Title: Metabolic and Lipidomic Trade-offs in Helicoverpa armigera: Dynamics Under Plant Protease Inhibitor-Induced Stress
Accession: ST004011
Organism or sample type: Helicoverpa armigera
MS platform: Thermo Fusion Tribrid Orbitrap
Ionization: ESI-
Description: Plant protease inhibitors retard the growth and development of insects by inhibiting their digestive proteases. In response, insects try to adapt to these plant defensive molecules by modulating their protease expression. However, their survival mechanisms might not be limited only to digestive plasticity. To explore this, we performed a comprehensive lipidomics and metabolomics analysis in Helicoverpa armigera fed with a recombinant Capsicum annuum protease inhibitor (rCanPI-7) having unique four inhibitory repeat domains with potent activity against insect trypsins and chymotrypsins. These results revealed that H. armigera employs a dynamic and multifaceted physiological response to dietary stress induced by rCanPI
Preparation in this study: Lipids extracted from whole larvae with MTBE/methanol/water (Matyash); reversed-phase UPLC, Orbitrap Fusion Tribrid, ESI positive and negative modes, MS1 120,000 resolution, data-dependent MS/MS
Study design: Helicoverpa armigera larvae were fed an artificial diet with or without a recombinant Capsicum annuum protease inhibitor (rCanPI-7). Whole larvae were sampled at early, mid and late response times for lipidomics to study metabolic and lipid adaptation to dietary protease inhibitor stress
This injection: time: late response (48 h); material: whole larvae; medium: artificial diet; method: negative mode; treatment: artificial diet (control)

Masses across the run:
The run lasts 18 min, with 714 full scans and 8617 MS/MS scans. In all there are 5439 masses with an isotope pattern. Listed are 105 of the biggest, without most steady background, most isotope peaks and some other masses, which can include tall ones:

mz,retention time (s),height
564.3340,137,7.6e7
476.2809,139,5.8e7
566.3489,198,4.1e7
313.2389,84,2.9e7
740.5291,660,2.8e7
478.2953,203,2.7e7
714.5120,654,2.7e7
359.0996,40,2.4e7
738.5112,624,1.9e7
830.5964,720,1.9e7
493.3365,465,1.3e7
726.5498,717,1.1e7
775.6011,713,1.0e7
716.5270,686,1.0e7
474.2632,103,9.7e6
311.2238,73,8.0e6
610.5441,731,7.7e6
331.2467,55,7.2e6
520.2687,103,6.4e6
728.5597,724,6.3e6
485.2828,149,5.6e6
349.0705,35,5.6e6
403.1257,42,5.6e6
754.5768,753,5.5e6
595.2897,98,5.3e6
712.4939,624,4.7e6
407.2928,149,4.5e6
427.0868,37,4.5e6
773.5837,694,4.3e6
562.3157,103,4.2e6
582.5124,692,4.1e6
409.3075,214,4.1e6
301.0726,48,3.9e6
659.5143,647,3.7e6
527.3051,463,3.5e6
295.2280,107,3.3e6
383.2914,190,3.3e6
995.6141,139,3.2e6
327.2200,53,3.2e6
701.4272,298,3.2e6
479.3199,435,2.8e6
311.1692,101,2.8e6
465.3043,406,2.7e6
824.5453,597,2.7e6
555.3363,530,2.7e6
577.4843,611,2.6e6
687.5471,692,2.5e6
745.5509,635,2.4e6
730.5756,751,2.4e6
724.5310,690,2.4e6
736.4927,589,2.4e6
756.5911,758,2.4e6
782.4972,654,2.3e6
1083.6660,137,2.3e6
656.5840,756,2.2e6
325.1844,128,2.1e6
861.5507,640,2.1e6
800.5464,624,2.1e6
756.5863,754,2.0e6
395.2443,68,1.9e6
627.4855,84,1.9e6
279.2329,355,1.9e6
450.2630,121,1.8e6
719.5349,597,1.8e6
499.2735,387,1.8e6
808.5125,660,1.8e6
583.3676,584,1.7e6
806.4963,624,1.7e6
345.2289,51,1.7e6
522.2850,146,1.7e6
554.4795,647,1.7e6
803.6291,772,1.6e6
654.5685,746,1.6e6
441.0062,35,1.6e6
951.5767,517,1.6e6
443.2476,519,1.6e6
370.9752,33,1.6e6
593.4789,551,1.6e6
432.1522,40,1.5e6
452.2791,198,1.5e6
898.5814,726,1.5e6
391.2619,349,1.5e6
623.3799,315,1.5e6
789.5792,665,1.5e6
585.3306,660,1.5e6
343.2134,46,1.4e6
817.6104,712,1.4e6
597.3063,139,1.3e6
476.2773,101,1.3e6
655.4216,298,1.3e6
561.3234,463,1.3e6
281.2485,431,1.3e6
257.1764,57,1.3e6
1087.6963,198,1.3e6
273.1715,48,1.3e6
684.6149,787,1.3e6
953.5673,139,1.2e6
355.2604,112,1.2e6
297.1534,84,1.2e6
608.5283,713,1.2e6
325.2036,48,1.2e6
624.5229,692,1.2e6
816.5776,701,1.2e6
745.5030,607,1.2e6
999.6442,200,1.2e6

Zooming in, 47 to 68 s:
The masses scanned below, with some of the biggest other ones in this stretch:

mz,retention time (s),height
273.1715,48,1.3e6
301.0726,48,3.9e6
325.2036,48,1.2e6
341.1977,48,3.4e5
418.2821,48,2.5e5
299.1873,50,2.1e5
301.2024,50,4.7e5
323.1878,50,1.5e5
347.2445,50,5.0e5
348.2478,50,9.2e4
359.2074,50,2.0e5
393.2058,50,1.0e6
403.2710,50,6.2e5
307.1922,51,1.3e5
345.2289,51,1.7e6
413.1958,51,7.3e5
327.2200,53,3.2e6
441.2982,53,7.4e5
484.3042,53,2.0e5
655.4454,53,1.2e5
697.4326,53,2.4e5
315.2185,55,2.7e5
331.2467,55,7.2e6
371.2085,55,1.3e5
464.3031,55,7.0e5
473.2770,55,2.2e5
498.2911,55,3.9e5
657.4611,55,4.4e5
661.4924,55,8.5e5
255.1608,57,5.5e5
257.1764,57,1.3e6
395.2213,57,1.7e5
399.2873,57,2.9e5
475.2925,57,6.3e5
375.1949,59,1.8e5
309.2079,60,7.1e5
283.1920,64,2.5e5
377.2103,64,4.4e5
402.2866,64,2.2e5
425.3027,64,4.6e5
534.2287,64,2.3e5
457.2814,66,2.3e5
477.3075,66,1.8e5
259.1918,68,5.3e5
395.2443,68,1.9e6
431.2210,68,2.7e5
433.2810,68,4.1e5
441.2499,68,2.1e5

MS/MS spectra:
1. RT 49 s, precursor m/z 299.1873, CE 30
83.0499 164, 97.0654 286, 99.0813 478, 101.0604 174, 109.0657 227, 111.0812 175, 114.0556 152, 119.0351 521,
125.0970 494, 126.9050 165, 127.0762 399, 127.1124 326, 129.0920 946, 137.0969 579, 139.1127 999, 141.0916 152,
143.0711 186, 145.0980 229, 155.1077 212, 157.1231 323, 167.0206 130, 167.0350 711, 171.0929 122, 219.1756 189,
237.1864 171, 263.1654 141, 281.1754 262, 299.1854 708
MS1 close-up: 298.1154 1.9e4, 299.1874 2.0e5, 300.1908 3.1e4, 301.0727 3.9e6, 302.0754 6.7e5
Likely formula C16H28O5 ([M-H]-, ion C16H27O5-). Class: Fatty Acyls.
Peak formulas, by exact mass: 83.0499 = C5H7O-; 97.0654 = C6H9O-; 99.0813 = C6H11O-; 101.0604 = C5H9O2-; 109.0657 = C7H9O-; 111.0812 = C7H11O-; 119.0351 = C4H7O4-; 125.0970 = C8H13O-; 127.0762 = C7H11O2-; 127.1124 = C8H15O-; 129.0920 = C7H13O2-; 137.0969 = C9H13O-; 139.1127 = C9H15O-; 141.0916 = C8H13O2-; 143.0711 = C7H11O3-; 155.1077 = C9H15O2-; 157.1231 = C9H17O2-; 219.1756 = C15H23O- (loss of CH4O4); 237.1864 = C15H25O2- (loss of CH2O3); 263.1654 = C16H23O3- (loss of 2 H2O); 281.1754 = C16H25O4- (loss of H2O); 299.1854 = C16H27O5- (precursor)

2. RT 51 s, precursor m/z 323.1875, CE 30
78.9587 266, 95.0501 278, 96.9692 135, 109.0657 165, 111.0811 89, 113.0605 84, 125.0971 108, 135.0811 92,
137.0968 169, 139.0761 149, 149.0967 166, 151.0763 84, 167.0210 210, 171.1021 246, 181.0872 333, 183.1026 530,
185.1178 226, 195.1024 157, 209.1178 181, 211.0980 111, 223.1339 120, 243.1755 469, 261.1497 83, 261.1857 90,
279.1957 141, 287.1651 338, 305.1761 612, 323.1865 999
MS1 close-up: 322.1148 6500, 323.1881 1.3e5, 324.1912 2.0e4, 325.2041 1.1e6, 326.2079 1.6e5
Ion formula C18H27O5-; adduct and structure open.
Peak formulas, by exact mass: 95.0501 = C6H7O-; 109.0657 = C7H9O-; 111.0811 = C7H11O-; 113.0605 = C6H9O2-; 125.0971 = C8H13O-; 135.0811 = C9H11O-; 137.0968 = C9H13O-; 139.0761 = C8H11O2-; 149.0967 = C10H13O-; 151.0763 = C9H11O2-; 171.1021 = C9H15O3-; 181.0872 = C10H13O3-; 183.1026 = C10H15O3-; 185.1178 = C10H17O3-; 195.1024 = C11H15O3-; 209.1178 = C12H17O3-; 211.0980 = C11H15O4-; 223.1339 = C13H19O3-; 243.1755 = C17H23O- (loss of CH4O4); 261.1497 = C16H21O3- (loss of C2H6O2); 261.1857 = C17H25O2- (loss of CH2O3); 279.1957 = C17H27O3- (loss of CO2); 287.1651 = C18H23O3- (loss of 2 H2O); 305.1761 = C18H25O4- (loss of H2O); 323.1865 = C18H27O5- (precursor)

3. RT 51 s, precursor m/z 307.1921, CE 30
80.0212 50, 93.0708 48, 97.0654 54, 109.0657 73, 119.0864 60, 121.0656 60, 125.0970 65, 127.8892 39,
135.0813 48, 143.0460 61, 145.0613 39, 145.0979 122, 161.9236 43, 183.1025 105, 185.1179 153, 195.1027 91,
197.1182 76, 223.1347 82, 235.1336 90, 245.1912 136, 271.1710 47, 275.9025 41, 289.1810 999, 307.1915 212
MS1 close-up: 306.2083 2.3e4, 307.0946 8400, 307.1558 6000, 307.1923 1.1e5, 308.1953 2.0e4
Ion formula C18H27O4-; adduct and structure open.
Peak formulas, by exact mass: 93.0708 = C7H9-; 97.0654 = C6H9O-; 109.0657 = C7H9O-; 119.0864 = C9H11-; 121.0656 = C8H9O-; 125.0970 = C8H13O-; 135.0813 = C9H11O-; 183.1025 = C10H15O3-; 185.1179 = C10H17O3-; 195.1027 = C11H15O3-; 197.1182 = C11H17O3-; 223.1347 = C13H19O3- (loss of C5H8O); 235.1336 = C14H19O3- (loss of C4H8O); 245.1912 = C17H25O- (loss of CH2O3); 271.1710 = C18H23O2- (loss of 2 H2O); 289.1810 = C18H25O3- (loss of H2O); 307.1915 = C18H27O4- (precursor)

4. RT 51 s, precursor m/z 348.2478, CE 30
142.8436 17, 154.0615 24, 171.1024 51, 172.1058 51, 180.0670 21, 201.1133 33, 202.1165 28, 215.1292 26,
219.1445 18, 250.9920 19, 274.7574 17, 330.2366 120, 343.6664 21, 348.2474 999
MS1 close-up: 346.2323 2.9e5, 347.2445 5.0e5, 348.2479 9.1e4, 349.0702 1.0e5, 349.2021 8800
Ion formula C18H35O6-; adduct and structure open. What was isolated is the M+1 isotope of that ion.

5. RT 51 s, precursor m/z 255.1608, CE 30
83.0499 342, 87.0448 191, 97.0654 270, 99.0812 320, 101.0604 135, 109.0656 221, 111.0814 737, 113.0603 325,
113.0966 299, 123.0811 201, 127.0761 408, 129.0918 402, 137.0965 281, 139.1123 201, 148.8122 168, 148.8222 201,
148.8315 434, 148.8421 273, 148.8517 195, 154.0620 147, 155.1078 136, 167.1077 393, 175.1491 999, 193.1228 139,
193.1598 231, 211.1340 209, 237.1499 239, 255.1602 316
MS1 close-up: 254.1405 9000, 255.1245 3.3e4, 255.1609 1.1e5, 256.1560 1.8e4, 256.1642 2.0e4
Likely formula C14H24O4 ([M-H]-, ion C14H23O4-).
Peak formulas, by exact mass: 83.0499 = C5H7O-; 87.0448 = C4H7O2-; 97.0654 = C6H9O-; 99.0812 = C6H11O-; 101.0604 = C5H9O2-; 109.0656 = C7H9O-; 111.0814 = C7H11O-; 113.0603 = C6H9O2-; 113.0966 = C7H13O-; 123.0811 = C8H11O-; 127.0761 = C7H11O2-; 129.0918 = C7H13O2-; 137.0965 = C9H13O-; 139.1123 = C9H15O-; 155.1078 = C9H15O2-; 167.1077 = C10H15O2- (loss of C4H8O2); 175.1491 = C13H19- (loss of CH4O4); 193.1228 = C12H17O2- (loss of C2H6O2); 193.1598 = C13H21O- (loss of CH2O3); 211.1340 = C12H19O3- (loss of C2H4O); 237.1499 = C14H21O3- (loss of H2O); 255.1602 = C14H23O4- (precursor)

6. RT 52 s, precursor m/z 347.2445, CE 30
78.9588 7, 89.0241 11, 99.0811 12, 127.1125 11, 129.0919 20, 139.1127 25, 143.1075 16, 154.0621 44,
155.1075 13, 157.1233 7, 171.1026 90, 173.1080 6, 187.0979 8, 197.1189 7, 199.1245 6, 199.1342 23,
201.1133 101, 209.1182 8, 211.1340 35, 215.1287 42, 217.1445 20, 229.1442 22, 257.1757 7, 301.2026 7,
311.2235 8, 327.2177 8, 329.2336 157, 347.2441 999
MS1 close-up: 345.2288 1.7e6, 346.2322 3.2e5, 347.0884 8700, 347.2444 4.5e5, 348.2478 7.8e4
Likely formula C18H36O6 ([M-H]-, ion C18H35O6-). Class: Fatty Acyls.
Peak formulas, by exact mass: 89.0241 = C3H5O3-; 99.0811 = C6H11O-; 127.1125 = C8H15O-; 129.0919 = C7H13O2-; 139.1127 = C9H15O-; 143.1075 = C8H15O2-; 155.1075 = C9H15O2-; 157.1233 = C9H17O2-; 171.1026 = C9H15O3-; 187.0979 = C9H15O4-; 199.1342 = C11H19O3-; 201.1133 = C10H17O4-; 215.1287 = C11H19O4-; 217.1445 = C11H21O4-; 229.1442 = C12H21O4-; 257.1757 = C14H25O4- (loss of C4H10O2); 301.2026 = C16H29O5- (loss of C2H6O); 311.2235 = C18H31O4- (loss of 2 H2O); 329.2336 = C18H33O5- (loss of H2O); 347.2441 = C18H35O6- (precursor)
Possible structures for C18H36O6 [M-H]- (probability): 9,10,12,13-Tetrahydroxyoctadecanoic acid, CCCCCC(O)C(O)CC(O)C(O)CCCCCCCC(=O)O: 50%; something else: 50%

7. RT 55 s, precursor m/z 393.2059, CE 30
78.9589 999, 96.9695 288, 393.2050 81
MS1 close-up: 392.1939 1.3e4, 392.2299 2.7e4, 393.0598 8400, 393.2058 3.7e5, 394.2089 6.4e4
Likely formula C18H35O7P ([M-H]-, ion C18H34O7P-).
Peak formulas, by exact mass: 78.9589 = O3P-; 96.9695 = H2O4P-; 393.2050 = C18H34O7P- (precursor)

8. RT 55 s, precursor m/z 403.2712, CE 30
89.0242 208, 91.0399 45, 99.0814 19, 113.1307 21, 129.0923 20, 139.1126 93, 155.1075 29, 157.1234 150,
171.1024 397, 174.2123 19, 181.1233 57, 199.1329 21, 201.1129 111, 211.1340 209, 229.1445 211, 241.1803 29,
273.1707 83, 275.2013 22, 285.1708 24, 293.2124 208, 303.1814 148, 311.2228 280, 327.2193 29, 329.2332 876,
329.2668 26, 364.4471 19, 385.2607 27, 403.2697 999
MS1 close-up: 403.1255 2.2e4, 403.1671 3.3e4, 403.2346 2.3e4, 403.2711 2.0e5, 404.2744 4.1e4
Ion formula C21H39O7-; adduct and structure open. Class: Fatty Acyls.
Peak formulas, by exact mass: 89.0242 = C3H5O3-; 91.0399 = C3H7O3-; 139.1126 = C9H15O-; 157.1234 = C9H17O2-; 171.1024 = C9H15O3-; 181.1233 = C11H17O2-; 201.1129 = C10H17O4-; 211.1340 = C12H19O3-; 229.1445 = C12H21O4-; 273.1707 = C14H25O5-; 293.2124 = C18H29O3-; 303.1814 = C15H27O6-; 311.2228 = C18H31O4- (loss of C3H8O3); 329.2332 = C18H33O5- (loss of C3H6O2); 403.2697 = C21H39O7- (precursor)

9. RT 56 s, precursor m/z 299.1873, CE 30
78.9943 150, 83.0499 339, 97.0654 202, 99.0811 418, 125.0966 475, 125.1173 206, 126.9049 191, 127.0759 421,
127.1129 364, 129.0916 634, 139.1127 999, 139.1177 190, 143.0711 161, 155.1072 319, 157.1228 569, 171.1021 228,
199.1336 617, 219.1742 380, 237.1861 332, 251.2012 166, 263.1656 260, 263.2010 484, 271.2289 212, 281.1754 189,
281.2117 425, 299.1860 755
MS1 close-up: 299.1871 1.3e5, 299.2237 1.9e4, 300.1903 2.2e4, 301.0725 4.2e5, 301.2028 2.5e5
Ion formula C16H27O5-; adduct and structure open.
Peak formulas, by exact mass: 83.0499 = C5H7O-; 97.0654 = C6H9O-; 99.0811 = C6H11O-; 125.0966 = C8H13O-; 127.0759 = C7H11O2-; 127.1129 = C8H15O-; 129.0916 = C7H13O2-; 139.1127 = C9H15O-; 143.0711 = C7H11O3-; 155.1072 = C9H15O2-; 157.1228 = C9H17O2-; 171.1021 = C9H15O3-; 199.1336 = C11H19O3-; 219.1742 = C15H23O- (loss of CH4O4); 237.1861 = C15H25O2- (loss of CH2O3); 263.1656 = C16H23O3- (loss of 2 H2O); 281.1754 = C16H25O4- (loss of H2O); 299.1860 = C16H27O5- (precursor)

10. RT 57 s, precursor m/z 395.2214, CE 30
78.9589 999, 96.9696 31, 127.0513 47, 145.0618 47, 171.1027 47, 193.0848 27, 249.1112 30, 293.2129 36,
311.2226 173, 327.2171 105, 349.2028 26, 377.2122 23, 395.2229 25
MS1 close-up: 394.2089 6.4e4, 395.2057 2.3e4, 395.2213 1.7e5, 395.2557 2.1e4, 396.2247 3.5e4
Likely formula C18H37O7P ([M-H]-, ion C18H36O7P-).
Peak formulas, by exact mass: 78.9589 = O3P-; 171.1027 = C9H15O3-; 311.2226 = C18H31O4-; 395.2229 = C18H36O7P- (precursor)
Possible structures for C18H37O7P [M-H]- (probability): phosphonooxy-(10S)-hydroxyoctadecanoate, CCCCCCCCC(O)C(CCCCCCCC(=O)O)OP(=O)(O)O: 39%; 9-hydroxy-10-phosphonooxyoctadecanoic acid, CCCCCCCCC(OP(=O)(O)O)C(O)CCCCCCCC(=O)O: 6%; phosphono 12-hydroxyoctadecaneperoxoate, CCCCCCC(O)CCCCCCCCCCC(=O)OOP(=O)(O)O: 3%; something else: 52%

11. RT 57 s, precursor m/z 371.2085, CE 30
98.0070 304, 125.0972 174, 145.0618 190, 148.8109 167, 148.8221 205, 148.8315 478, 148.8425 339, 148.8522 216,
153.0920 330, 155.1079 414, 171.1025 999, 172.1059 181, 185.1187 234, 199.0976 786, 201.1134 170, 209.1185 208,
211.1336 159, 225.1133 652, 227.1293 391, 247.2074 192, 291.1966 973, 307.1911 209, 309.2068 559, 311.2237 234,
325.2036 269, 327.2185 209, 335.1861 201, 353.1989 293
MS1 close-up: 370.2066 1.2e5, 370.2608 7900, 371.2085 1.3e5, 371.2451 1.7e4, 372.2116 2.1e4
Ion formula C19H31O7-; adduct and structure open.
Peak formulas, by exact mass: 125.0972 = C8H13O-; 153.0920 = C9H13O2-; 155.1079 = C9H15O2-; 171.1025 = C9H15O3-; 185.1187 = C10H17O3-; 199.0976 = C10H15O4-; 201.1134 = C10H17O4-; 209.1185 = C12H17O3-; 211.1336 = C12H19O3-; 225.1133 = C12H17O4-; 227.1293 = C12H19O4-; 247.2074 = C17H27O-; 291.1966 = C18H27O3- (loss of CH4O4); 307.1911 = C18H27O4- (loss of CH2O2 + H2O); 309.2068 = C18H29O4- (loss of CH2O3); 325.2036 = C18H29O5- (loss of CH2O2); 327.2185 = C18H31O5- (loss of CO2); 335.1861 = C19H27O5- (loss of 2 H2O); 353.1989 = C19H29O6- (loss of H2O)

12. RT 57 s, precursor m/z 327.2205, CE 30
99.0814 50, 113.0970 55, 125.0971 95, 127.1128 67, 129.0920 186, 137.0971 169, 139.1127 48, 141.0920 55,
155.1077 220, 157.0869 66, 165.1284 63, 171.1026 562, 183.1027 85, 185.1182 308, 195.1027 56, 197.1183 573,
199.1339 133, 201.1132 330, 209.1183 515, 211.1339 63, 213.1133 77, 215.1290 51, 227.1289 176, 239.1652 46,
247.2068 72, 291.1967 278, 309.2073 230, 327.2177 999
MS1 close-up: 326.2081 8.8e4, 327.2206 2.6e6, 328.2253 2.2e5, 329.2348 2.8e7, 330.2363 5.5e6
Likely formula C18H32O5 ([M-H]-, ion C18H31O5-).
Peak formulas, by exact mass: 99.0814 = C6H11O-; 113.0970 = C7H13O-; 125.0971 = C8H13O-; 127.1128 = C8H15O-; 129.0920 = C7H13O2-; 137.0971 = C9H13O-; 139.1127 = C9H15O-; 141.0920 = C8H13O2-; 155.1077 = C9H15O2-; 157.0869 = C8H13O3-; 165.1284 = C11H17O-; 171.1026 = C9H15O3-; 183.1027 = C10H15O3-; 185.1182 = C10H17O3-; 195.1027 = C11H15O3-; 197.1183 = C11H17O3-; 199.1339 = C11H19O3-; 201.1132 = C10H17O4-; 209.1183 = C12H17O3-; 211.1339 = C12H19O3-; 213.1133 = C11H17O4-; 215.1290 = C11H19O4-; 227.1289 = C12H19O4-; 239.1652 = C14H23O3- (loss of C4H8O2); 247.2068 = C17H27O- (loss of CH4O4); 291.1967 = C18H27O3- (loss of 2 H2O); 309.2073 = C18H29O4- (loss of H2O); 327.2177 = C18H31O5- (precursor)

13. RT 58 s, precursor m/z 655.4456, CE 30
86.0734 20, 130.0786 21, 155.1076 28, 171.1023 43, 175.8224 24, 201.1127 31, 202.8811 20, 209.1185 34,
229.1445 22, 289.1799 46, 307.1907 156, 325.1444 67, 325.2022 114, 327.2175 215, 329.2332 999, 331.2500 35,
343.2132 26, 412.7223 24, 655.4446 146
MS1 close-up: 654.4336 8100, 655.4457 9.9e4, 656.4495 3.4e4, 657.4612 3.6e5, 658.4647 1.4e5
Comes out with scan 12, and together they fit one molecule, C18H32O5, as [M-H]- there and [2M-H]- here. The ion is then C36H63O10-.
Peak formulas, by exact mass: 171.1023 = C9H15O3-; 289.1799 = C18H25O3-; 307.1907 = C18H27O4-; 325.1444 = C20H21O4-; 325.2022 = C18H29O5-; 327.2175 = C18H31O5-; 329.2332 = C18H33O5-; 655.4446 = C36H63O10- (precursor)

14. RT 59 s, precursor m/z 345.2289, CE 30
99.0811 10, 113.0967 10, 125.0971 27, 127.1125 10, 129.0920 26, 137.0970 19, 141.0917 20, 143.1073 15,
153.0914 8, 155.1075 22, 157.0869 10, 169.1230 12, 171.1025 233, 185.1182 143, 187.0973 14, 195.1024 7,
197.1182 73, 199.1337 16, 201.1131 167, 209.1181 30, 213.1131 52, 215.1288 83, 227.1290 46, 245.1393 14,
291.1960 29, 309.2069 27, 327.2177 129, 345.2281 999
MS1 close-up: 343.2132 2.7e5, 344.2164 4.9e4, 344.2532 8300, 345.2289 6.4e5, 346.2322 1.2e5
Likely formula C18H34O6 ([M-H]-, ion C18H33O6-). Class: Fatty Acyls.
Peak formulas, by exact mass: 99.0811 = C6H11O-; 113.0967 = C7H13O-; 125.0971 = C8H13O-; 127.1125 = C8H15O-; 129.0920 = C7H13O2-; 137.0970 = C9H13O-; 141.0917 = C8H13O2-; 143.1073 = C8H15O2-; 155.1075 = C9H15O2-; 157.0869 = C8H13O3-; 169.1230 = C10H17O2-; 171.1025 = C9H15O3-; 185.1182 = C10H17O3-; 187.0973 = C9H15O4-; 197.1182 = C11H17O3-; 199.1337 = C11H19O3-; 201.1131 = C10H17O4-; 213.1131 = C11H17O4-; 215.1288 = C11H19O4-; 227.1290 = C12H19O4-; 245.1393 = C12H21O5-; 291.1960 = C18H27O3- (loss of 3 H2O); 309.2069 = C18H29O4- (loss of 2 H2O); 327.2177 = C18H31O5- (loss of H2O); 345.2281 = C18H33O6- (precursor)
Possible structures for C18H34O6 [M-H]- (probability): CCCCCC(O)C(O)C1OC1C(O)CCCCCCCC(=O)O: 11%; something else: 89%

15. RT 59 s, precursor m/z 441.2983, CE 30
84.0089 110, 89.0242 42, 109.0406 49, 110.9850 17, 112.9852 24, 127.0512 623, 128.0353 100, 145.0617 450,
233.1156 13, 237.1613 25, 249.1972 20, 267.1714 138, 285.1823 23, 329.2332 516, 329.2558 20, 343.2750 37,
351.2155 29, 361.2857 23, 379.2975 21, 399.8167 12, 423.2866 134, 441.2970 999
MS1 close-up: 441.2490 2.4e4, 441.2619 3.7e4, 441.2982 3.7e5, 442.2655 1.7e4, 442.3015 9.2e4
Likely formula C23H42N2O6 ([M-H]-, ion C23H41N2O6-). Class: Carboxylic acids and derivatives.
Peak formulas, by exact mass: 84.0089 = C3H2NO2-; 89.0242 = C3H5O3-; 109.0406 = C5H5N2O-; 127.0512 = C5H7N2O2-; 128.0353 = C5H6NO3-; 145.0617 = C5H9N2O3-; 267.1714 = C14H23N2O3-; 329.2332 = C18H33O5-; 343.2750 = C22H35N2O-; 351.2155 = C20H31O5- (loss of C3H10N2O); 423.2866 = C23H39N2O5- (loss of H2O); 441.2970 = C23H41N2O6- (precursor)

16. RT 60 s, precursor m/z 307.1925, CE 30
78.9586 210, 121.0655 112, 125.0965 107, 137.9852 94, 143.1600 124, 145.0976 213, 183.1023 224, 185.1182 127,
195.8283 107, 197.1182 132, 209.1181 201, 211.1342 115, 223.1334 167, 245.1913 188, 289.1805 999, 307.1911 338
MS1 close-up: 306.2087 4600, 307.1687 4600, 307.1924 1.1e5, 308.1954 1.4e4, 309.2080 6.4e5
Elutes with scan 11, whose fragments include this mass, so it may be a piece formed before the scan. Going by this scan only: Ion formula C18H27O4-; adduct and structure open.
Peak formulas, by exact mass: 121.0655 = C8H9O-; 125.0965 = C8H13O-; 183.1023 = C10H15O3-; 185.1182 = C10H17O3-; 197.1182 = C11H17O3-; 209.1181 = C12H17O3- (loss of C6H10O); 211.1342 = C12H19O3- (loss of C6H8O); 223.1334 = C13H19O3- (loss of C5H8O); 245.1913 = C17H25O- (loss of CH2O3); 289.1805 = C18H25O3- (loss of H2O); 307.1911 = C18H27O4- (precursor)

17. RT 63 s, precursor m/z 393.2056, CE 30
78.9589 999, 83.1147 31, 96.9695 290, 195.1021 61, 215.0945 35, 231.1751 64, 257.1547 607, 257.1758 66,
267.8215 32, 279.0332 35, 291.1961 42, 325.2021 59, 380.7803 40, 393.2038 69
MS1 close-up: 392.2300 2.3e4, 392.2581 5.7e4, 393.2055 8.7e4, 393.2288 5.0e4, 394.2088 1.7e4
Ion formula C18H34O7P-; adduct and structure open.
Peak formulas, by exact mass: 78.9589 = O3P-; 96.9695 = H2O4P-; 195.1021 = C11H15O3-; 231.1751 = C16H23O-; 257.1547 = C17H21O2-; 257.1758 = C14H25O4-; 291.1961 = C18H27O3-; 393.2038 = C18H34O7P- (precursor)

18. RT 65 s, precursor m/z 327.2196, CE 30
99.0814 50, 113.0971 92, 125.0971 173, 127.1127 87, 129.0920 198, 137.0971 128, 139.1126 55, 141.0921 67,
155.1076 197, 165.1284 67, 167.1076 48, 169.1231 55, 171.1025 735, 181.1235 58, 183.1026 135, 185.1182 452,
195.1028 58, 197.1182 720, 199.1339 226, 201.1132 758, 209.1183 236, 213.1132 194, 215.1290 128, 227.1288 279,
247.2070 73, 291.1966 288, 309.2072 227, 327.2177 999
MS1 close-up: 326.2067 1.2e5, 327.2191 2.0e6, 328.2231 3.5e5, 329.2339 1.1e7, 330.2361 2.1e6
Ion formula C18H31O5-; adduct and structure open.
Peak formulas, by exact mass: 99.0814 = C6H11O-; 113.0971 = C7H13O-; 125.0971 = C8H13O-; 127.1127 = C8H15O-; 129.0920 = C7H13O2-; 137.0971 = C9H13O-; 139.1126 = C9H15O-; 141.0921 = C8H13O2-; 155.1076 = C9H15O2-; 165.1284 = C11H17O-; 167.1076 = C10H15O2-; 169.1231 = C10H17O2-; 171.1025 = C9H15O3-; 181.1235 = C11H17O2-; 183.1026 = C10H15O3-; 185.1182 = C10H17O3-; 195.1028 = C11H15O3-; 197.1182 = C11H17O3-; 199.1339 = C11H19O3-; 201.1132 = C10H17O4-; 209.1183 = C12H17O3-; 213.1132 = C11H17O4-; 215.1290 = C11H19O4-; 227.1288 = C12H19O4-; 247.2070 = C17H27O- (loss of CH4O4); 291.1966 = C18H27O3- (loss of 2 H2O); 309.2072 = C18H29O4- (loss of H2O); 327.2177 = C18H31O5- (precursor)

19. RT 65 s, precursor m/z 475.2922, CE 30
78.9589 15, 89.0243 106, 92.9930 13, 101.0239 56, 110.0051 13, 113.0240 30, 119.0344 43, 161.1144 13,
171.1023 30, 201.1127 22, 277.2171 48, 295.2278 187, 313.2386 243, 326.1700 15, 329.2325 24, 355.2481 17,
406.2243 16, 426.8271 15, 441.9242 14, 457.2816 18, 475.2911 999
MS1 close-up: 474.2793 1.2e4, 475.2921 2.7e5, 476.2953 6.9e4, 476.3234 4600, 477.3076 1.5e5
Ion formula C24H43O9-; adduct and structure open. Class: Fatty Acyls.
Peak formulas, by exact mass: 89.0243 = C3H5O3-; 101.0239 = C4H5O3-; 113.0240 = C5H5O3-; 119.0344 = C4H7O4-; 171.1023 = C9H15O3-; 201.1127 = C10H17O4-; 277.2171 = C18H29O2-; 295.2278 = C18H31O3-; 313.2386 = C18H33O4-; 329.2325 = C18H33O5-; 355.2481 = C20H35O5-; 457.2816 = C24H41O8- (loss of H2O); 475.2911 = C24H43O9- (precursor)

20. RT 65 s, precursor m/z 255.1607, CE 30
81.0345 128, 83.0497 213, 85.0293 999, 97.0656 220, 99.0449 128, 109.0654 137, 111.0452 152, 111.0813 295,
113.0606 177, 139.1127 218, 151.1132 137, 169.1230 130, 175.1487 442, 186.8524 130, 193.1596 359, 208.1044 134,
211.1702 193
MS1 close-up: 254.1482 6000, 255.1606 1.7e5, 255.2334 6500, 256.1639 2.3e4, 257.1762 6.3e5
Likely formula C14H24O4 ([M-H]-, ion C14H23O4-).
Peak formulas, by exact mass: 81.0345 = C5H5O-; 83.0497 = C5H7O-; 85.0293 = C4H5O2-; 97.0656 = C6H9O-; 99.0449 = C5H7O2-; 109.0654 = C7H9O-; 111.0452 = C6H7O2-; 111.0813 = C7H11O-; 113.0606 = C6H9O2-; 139.1127 = C9H15O-; 151.1132 = C10H15O-; 169.1230 = C10H17O2- (loss of C4H6O2); 175.1487 = C13H19- (loss of CH4O4); 193.1596 = C13H21O- (loss of CH2O3); 211.1702 = C13H23O2- (loss of CO2)
Possible structures for C14H24O4 [M-H]- (probability): Pseudonocardide E, CCCCCCC(O)C=CC(O)C1CCC(=O)O1: 12%; CC=C1CC(CC)(CCCC)OOC1CC(=O)O: 6%; something else: 82%

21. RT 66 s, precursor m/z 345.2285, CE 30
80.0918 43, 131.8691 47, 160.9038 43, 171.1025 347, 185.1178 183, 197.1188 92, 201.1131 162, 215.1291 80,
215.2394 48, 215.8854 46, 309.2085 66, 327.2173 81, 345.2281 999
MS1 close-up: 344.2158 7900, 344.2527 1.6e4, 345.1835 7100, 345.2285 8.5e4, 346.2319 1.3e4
Ion formula C18H33O6-; adduct and structure open. Class: Fatty Acyls.
Peak formulas, by exact mass: 171.1025 = C9H15O3-; 185.1178 = C10H17O3-; 197.1188 = C11H17O3-; 201.1131 = C10H17O4-; 215.1291 = C11H19O4-; 215.2394 = C14H31O-; 309.2085 = C18H29O4- (loss of 2 H2O); 327.2173 = C18H31O5- (loss of H2O); 345.2281 = C18H33O6- (precursor)

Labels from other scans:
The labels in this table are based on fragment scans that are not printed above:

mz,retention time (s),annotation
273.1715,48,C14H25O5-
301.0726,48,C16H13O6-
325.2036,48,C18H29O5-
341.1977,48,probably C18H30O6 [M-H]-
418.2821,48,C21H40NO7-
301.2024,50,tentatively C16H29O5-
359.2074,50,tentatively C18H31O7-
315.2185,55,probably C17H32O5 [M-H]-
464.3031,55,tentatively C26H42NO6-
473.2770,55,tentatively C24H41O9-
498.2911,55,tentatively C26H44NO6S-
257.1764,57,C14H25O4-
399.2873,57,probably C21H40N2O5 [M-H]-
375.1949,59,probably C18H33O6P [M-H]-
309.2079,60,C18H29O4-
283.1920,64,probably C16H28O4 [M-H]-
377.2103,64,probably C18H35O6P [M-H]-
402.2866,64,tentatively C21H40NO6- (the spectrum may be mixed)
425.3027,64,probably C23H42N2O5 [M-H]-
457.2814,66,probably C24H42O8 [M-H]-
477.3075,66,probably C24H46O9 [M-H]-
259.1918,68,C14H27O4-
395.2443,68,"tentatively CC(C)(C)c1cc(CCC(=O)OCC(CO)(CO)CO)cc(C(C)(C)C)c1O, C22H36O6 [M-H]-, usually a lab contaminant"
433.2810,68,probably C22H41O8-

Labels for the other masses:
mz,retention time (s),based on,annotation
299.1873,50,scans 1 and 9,probably C16H28O5 [M-H]-
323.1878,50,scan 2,C18H27O5-
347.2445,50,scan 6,probably C18H36O6 [M-H]-
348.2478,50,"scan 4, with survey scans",probably an isotope peak of 347.2445
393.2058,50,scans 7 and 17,probably C18H35O7P [M-H]-
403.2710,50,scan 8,C21H39O7-
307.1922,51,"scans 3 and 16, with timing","C18H27O4-, probably an in-source fragment of the molecule that gives 371.2085 (C19H31O7-)"
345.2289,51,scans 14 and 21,probably C18H34O6 [M-H]-
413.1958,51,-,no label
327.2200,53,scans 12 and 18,probably C18H32O5 [M-H]-
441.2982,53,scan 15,probably C23H42N2O6 [M-H]-
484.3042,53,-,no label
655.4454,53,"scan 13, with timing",probably [2M-H]- of the molecule that gives 327.2200 (C18H32O5)
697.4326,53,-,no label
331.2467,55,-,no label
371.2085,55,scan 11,C19H31O7-
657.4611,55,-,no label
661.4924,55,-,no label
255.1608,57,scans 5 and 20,probably C14H24O4 [M-H]-
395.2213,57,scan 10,probably C18H37O7P [M-H]-
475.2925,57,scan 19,C24H43O9-
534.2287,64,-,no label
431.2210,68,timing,"probably [M+Cl]- of the molecule that gives 395.2443 (C22H36O6), usually a lab contaminant"
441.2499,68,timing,"probably [M+HCOO]- of the molecule that gives 395.2443 (C22H36O6), usually a lab contaminant"

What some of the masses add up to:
- At 53 s, 2 masses probably come from one molecule, C18H32O5: 327.2200 [M-H]- and 655.4454 [2M-H]-.
- At 68 s, 3 masses probably come from one molecule, tentatively CC(C)(C)c1cc(CCC(=O)OCC(CO)(CO)CO)cc(C(C)(C)C)c1O (C22H36O6), usually a lab contaminant: 395.2443 [M-H]-, 441.2499 [M+HCOO]- and 431.2210 [M+Cl]-.